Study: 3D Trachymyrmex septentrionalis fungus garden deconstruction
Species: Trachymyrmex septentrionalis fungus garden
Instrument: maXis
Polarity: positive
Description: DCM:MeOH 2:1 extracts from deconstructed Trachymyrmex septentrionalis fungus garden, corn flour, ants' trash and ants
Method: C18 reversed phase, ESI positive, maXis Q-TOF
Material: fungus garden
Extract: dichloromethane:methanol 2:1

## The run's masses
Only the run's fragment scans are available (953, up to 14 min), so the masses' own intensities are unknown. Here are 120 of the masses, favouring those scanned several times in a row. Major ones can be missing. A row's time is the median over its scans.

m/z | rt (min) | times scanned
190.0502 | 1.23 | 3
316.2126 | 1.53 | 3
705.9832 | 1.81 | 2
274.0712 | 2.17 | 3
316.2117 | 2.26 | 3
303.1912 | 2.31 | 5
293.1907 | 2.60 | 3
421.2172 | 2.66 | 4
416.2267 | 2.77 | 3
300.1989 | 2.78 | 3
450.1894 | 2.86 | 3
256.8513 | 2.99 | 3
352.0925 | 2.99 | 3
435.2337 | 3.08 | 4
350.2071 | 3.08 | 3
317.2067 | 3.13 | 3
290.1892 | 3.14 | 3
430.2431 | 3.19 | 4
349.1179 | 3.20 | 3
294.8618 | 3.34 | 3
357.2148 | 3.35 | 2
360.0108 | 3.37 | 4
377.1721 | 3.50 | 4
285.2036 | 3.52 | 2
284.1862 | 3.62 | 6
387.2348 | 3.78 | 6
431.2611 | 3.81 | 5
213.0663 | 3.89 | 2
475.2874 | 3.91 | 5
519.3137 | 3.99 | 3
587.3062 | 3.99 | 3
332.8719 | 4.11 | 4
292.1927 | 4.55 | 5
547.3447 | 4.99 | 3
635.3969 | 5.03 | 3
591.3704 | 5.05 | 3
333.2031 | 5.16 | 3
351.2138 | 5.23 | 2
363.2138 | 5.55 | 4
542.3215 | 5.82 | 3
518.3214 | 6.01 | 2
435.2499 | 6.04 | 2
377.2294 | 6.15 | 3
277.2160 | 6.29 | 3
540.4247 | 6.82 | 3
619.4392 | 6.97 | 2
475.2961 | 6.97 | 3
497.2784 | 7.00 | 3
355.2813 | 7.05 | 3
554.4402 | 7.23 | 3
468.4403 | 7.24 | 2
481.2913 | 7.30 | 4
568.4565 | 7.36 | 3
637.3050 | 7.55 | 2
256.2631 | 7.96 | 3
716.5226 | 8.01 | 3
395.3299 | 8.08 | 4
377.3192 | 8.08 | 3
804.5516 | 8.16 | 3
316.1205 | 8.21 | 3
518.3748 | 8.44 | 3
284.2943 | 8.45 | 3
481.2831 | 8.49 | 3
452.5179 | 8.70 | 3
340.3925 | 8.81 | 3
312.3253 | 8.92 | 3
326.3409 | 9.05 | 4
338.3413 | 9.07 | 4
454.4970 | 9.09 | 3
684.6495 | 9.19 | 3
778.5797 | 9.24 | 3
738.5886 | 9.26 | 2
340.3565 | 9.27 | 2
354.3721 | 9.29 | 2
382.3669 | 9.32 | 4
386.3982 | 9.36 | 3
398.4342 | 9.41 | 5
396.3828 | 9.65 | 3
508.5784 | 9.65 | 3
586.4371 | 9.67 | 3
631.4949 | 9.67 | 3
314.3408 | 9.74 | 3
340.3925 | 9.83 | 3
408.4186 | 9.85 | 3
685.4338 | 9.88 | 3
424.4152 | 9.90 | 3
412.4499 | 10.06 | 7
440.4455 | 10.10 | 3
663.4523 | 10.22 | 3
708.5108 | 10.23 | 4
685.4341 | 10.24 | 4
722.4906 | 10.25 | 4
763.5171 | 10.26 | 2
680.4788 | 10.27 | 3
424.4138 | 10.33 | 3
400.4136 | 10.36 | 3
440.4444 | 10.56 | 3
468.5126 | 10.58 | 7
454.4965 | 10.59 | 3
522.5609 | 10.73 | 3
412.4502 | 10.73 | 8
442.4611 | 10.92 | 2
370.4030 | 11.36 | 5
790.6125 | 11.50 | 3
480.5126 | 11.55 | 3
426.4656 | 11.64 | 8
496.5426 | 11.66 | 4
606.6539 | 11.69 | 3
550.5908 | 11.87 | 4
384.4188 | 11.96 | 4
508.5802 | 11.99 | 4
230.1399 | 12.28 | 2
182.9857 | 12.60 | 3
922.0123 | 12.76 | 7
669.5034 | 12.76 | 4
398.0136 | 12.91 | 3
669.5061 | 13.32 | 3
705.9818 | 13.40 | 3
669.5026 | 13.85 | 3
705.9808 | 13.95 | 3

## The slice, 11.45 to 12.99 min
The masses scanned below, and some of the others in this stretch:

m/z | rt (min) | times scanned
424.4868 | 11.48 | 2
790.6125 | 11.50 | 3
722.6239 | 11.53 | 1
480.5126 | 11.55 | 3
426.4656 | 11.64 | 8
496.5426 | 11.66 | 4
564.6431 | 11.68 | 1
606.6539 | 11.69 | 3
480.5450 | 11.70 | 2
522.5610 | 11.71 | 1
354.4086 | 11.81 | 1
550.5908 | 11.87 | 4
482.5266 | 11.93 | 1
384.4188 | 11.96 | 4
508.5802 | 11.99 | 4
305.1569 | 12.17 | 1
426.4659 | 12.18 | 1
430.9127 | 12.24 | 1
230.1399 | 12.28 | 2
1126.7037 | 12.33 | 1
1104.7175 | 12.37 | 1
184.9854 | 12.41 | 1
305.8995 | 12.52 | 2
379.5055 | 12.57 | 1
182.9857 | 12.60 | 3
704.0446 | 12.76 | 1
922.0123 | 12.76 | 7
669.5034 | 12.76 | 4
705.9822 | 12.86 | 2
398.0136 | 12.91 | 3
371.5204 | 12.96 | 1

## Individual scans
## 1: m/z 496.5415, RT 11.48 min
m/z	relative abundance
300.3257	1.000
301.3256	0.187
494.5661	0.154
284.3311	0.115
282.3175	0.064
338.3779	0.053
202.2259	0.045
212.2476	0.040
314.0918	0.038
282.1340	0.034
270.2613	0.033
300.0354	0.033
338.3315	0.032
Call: Composition C33H70NO+; not identified further.
Fragment ions:
  338.3779 C23H48N+
  300.3257 C19H42NO+
  284.3311 C19H42N+
  282.3175 C19H40N+

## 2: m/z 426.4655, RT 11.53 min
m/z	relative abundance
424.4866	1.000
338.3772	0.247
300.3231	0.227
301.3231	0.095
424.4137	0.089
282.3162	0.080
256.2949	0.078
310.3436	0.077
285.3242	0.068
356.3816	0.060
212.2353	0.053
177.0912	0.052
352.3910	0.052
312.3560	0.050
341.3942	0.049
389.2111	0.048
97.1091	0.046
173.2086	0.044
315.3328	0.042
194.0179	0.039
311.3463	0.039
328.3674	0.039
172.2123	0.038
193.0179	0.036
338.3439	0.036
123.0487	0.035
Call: Ion formula probably C28H60NO+. A better scan would help confirm this. Much of the strong signal is not assigned to this ion.

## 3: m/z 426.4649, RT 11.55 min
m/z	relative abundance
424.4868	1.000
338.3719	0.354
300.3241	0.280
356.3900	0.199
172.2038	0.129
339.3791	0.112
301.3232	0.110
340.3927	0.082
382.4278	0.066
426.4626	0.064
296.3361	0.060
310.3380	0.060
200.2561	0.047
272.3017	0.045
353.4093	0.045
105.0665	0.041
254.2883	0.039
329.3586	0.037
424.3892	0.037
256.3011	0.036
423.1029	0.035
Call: Ion formula probably C28H60NO+. A better scan would help confirm this. Much of the strong signal is not assigned to this ion.

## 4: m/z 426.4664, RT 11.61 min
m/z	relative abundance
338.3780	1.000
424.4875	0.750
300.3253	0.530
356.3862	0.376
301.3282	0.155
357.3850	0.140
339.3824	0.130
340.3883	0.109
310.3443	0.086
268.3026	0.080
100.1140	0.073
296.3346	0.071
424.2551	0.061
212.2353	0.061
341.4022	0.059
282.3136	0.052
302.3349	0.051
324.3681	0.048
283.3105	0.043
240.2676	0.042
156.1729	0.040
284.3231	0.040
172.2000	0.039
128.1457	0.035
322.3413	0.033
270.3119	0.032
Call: Ion formula probably C28H60NO+. A better scan would help confirm this.

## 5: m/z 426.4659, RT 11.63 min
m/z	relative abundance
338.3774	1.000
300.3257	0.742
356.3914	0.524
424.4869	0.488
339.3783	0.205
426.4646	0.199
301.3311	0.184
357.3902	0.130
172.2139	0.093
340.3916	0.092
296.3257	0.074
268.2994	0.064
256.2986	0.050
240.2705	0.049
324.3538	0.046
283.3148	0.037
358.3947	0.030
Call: Ion formula probably C28H60NO+. A better scan would help confirm this.
Fragment ions:
  426.4646 C28H60NO+ (precursor)
  356.3914 C23H50NO+
  338.3774 C23H48N+
  300.3257 C19H42NO+
  268.2994 C18H38N+
  240.2705 C16H34N+

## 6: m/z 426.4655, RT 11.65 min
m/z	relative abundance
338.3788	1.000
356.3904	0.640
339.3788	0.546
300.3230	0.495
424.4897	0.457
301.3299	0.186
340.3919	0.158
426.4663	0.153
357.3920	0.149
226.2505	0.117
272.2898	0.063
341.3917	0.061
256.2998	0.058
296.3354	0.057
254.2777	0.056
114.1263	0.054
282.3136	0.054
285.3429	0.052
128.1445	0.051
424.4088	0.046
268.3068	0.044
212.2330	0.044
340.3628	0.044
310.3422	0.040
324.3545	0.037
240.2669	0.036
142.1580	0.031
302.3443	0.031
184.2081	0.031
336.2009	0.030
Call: Ion formula probably C28H60NO+. A better scan would help confirm this.

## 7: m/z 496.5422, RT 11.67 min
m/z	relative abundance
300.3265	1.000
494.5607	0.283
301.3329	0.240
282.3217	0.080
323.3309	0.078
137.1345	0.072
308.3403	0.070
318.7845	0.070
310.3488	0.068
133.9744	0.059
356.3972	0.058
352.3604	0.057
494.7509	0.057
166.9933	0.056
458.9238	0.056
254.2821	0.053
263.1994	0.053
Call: Composition C33H70NO+; not identified further. A better scan would help confirm this.
Fragment ions:
  310.3488 C21H44N+
  300.3265 C19H42NO+

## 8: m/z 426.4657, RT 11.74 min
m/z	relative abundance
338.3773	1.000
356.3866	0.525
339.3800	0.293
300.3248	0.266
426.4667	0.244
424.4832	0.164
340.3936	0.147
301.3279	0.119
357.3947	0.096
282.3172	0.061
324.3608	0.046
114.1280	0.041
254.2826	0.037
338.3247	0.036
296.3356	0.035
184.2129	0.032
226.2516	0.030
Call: Ion formula probably C28H60NO+. A better scan would help confirm this.

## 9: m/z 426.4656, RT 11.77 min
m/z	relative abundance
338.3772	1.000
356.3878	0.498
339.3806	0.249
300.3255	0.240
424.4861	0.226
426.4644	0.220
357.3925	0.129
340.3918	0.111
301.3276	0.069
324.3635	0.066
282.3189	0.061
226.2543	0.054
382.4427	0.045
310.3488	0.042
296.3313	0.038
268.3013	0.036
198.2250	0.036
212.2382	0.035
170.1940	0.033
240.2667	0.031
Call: Ion formula probably C28H60NO+. A better scan would help confirm this.
Fragment ions:
  426.4644 C28H60NO+ (precursor)
  382.4427 C26H56N+
  356.3878 C23H50NO+
  338.3772 C23H48N+
  324.3635 C22H46N+
  310.3488 C21H44N+
  300.3255 C19H42NO+
  226.2543 C15H32N+

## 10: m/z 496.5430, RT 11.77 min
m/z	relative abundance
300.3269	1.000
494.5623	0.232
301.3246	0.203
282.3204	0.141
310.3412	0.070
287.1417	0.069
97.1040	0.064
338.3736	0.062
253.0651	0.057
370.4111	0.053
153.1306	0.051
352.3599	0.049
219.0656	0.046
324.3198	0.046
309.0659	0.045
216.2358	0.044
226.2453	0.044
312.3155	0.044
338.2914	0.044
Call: Composition C33H70NO+; not identified further. A better scan would help confirm this.
Fragment ions:
  300.3269 C19H42NO+

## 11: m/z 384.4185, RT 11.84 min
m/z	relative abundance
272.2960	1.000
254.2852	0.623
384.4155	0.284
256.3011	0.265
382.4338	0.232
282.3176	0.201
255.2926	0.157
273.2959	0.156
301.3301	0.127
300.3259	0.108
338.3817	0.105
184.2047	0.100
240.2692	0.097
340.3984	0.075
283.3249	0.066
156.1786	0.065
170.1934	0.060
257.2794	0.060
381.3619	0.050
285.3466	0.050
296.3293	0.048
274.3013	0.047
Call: Ion formula probably C25H54NO+.
Fragment ions:
  338.3817 C23H48N+
  300.3259 C19H42NO+
  282.3176 C19H40N+
  272.2960 C17H38NO+
  256.3011 C17H38N+
  254.2852 C17H36N+
  240.2692 C16H34N+

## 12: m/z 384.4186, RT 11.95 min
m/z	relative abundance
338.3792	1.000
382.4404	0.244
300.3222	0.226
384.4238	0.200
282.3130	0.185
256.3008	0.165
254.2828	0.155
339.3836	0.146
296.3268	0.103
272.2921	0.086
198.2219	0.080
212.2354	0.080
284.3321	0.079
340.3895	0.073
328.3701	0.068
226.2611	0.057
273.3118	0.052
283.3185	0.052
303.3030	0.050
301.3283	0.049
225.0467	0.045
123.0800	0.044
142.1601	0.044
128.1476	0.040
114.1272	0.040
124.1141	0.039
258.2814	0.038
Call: Ion formula probably C25H54NO+.
Fragment ions:
  384.4238 C25H54NO+ (precursor)
  338.3792 C23H48N+
  284.3321 C19H42N+
  256.3008 C17H38N+
  198.2219 C13H28N+
  142.1601 C9H20N+

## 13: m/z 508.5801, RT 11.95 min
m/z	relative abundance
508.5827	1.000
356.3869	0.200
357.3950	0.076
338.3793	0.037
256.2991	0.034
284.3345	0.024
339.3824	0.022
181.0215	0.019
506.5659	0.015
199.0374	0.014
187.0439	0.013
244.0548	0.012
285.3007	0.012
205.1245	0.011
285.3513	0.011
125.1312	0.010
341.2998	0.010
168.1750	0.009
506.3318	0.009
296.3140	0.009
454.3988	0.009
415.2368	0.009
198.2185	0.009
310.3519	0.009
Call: Ion formula probably C35H74N+. A better scan would help confirm this.

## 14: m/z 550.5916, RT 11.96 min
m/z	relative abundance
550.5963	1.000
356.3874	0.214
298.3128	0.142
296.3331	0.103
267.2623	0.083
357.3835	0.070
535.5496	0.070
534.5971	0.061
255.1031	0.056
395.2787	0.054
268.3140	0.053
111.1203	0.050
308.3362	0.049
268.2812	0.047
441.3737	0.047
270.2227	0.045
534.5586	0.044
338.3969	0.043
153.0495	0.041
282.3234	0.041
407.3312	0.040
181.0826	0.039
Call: Ion formula probably C37H76NO+.

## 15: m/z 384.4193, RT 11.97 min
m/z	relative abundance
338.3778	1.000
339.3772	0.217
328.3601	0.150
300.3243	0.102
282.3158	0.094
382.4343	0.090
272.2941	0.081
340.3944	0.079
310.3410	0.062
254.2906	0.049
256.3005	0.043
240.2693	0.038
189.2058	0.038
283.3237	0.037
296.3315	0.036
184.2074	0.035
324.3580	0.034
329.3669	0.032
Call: Composition C25H54NO+; not identified further. A better scan would help confirm this.
Fragment ions:
  340.3944 C23H50N+
  338.3778 C23H48N+
  328.3601 C21H46NO+
  282.3158 C19H40N+
  272.2941 C17H38NO+
  256.3005 C17H38N+

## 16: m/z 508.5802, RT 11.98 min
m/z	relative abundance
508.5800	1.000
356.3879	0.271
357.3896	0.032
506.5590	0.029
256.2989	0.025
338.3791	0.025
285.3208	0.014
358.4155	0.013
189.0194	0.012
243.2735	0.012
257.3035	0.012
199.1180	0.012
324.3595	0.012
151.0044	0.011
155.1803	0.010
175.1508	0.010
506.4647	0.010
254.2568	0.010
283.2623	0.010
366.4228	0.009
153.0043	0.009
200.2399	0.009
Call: Ion C35H74N+, likely [M]+ of C35H74N; structure open.

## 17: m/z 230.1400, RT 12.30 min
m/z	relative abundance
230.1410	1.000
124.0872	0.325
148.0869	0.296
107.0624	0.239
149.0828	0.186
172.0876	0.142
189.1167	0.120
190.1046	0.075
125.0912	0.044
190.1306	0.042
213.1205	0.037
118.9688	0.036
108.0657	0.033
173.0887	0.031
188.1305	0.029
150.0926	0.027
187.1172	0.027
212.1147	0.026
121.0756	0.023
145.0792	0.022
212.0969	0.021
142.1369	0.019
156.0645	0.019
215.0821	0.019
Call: Ion formula probably C12H16N5+. The call may need more than this one scan.
Fragment ions:
  230.1410 C12H16N5+ (precursor)
  172.0876 C10H10N3+
  149.0828 C7H9N4+
  148.0869 C8H10N3+
  124.0872 C6H10N3+
  121.0756 C7H9N2+

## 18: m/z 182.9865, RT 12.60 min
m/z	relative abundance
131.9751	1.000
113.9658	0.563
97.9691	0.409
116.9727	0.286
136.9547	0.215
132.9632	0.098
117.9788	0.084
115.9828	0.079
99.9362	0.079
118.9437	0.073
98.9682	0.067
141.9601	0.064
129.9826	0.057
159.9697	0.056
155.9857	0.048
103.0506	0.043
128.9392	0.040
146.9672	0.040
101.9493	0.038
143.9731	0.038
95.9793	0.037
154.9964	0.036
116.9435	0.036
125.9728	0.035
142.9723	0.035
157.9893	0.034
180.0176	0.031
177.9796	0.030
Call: Likely inorganic or metal-containing ion.

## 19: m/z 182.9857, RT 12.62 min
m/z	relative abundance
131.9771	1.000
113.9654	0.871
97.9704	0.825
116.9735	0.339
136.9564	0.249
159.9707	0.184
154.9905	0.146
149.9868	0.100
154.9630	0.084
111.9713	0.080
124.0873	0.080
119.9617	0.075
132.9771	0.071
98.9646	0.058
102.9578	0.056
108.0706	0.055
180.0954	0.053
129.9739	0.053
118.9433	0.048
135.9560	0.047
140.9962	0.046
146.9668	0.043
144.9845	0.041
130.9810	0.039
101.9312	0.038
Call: Likely inorganic or metal-containing ion.

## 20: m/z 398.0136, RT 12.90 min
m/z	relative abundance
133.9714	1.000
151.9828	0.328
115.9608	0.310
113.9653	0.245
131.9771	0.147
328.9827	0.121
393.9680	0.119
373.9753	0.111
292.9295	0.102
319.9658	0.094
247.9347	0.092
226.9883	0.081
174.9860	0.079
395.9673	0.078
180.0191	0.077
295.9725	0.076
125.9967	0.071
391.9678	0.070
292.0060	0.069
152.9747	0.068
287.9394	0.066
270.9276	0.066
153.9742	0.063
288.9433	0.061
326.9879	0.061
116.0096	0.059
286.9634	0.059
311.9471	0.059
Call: Likely inorganic or metal-containing ion.

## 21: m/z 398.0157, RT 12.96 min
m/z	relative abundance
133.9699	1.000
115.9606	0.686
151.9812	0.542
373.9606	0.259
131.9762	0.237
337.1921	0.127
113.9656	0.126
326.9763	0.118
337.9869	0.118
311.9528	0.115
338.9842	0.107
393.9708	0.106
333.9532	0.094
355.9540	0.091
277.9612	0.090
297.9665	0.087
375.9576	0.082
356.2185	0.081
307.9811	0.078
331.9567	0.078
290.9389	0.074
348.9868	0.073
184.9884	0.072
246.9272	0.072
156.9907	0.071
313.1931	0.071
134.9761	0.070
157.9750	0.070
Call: Likely inorganic or metal-containing ion.

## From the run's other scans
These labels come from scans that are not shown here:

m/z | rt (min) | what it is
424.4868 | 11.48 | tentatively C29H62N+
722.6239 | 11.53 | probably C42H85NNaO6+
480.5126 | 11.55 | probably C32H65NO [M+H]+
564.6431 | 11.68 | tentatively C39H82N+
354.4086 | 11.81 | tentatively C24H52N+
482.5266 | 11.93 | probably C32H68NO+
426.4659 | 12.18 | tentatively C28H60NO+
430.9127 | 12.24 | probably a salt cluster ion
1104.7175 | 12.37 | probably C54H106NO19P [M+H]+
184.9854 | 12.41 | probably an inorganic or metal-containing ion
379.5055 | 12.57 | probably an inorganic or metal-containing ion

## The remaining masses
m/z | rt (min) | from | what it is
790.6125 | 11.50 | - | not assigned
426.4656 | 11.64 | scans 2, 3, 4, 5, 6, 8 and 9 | tentatively C28H60NO+ (the spectrum may be mixed)
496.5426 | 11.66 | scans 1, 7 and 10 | C33H70NO+
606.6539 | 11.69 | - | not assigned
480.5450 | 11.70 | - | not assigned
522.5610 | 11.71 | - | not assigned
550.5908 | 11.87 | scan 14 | tentatively C37H76NO+
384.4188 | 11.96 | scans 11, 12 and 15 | tentatively C25H54NO+
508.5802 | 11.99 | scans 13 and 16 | probably C35H74N [M]+
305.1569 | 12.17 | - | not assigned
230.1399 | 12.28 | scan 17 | tentatively C12H16N5+
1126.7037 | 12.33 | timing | probably [M+Na]+ of the molecule that gives 1104.7175 (C54H106NO19P)
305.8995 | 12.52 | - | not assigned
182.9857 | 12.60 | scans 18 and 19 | probably an inorganic or metal-containing ion
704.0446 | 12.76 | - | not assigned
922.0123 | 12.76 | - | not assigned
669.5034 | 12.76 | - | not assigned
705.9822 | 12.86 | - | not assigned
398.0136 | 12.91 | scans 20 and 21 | probably an inorganic or metal-containing ion
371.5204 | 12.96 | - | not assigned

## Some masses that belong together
- At 12.37 min, 2 masses probably come from one molecule, C54H106NO19P: 1104.7175 [M+H]+ and 1126.7037 [M+Na]+.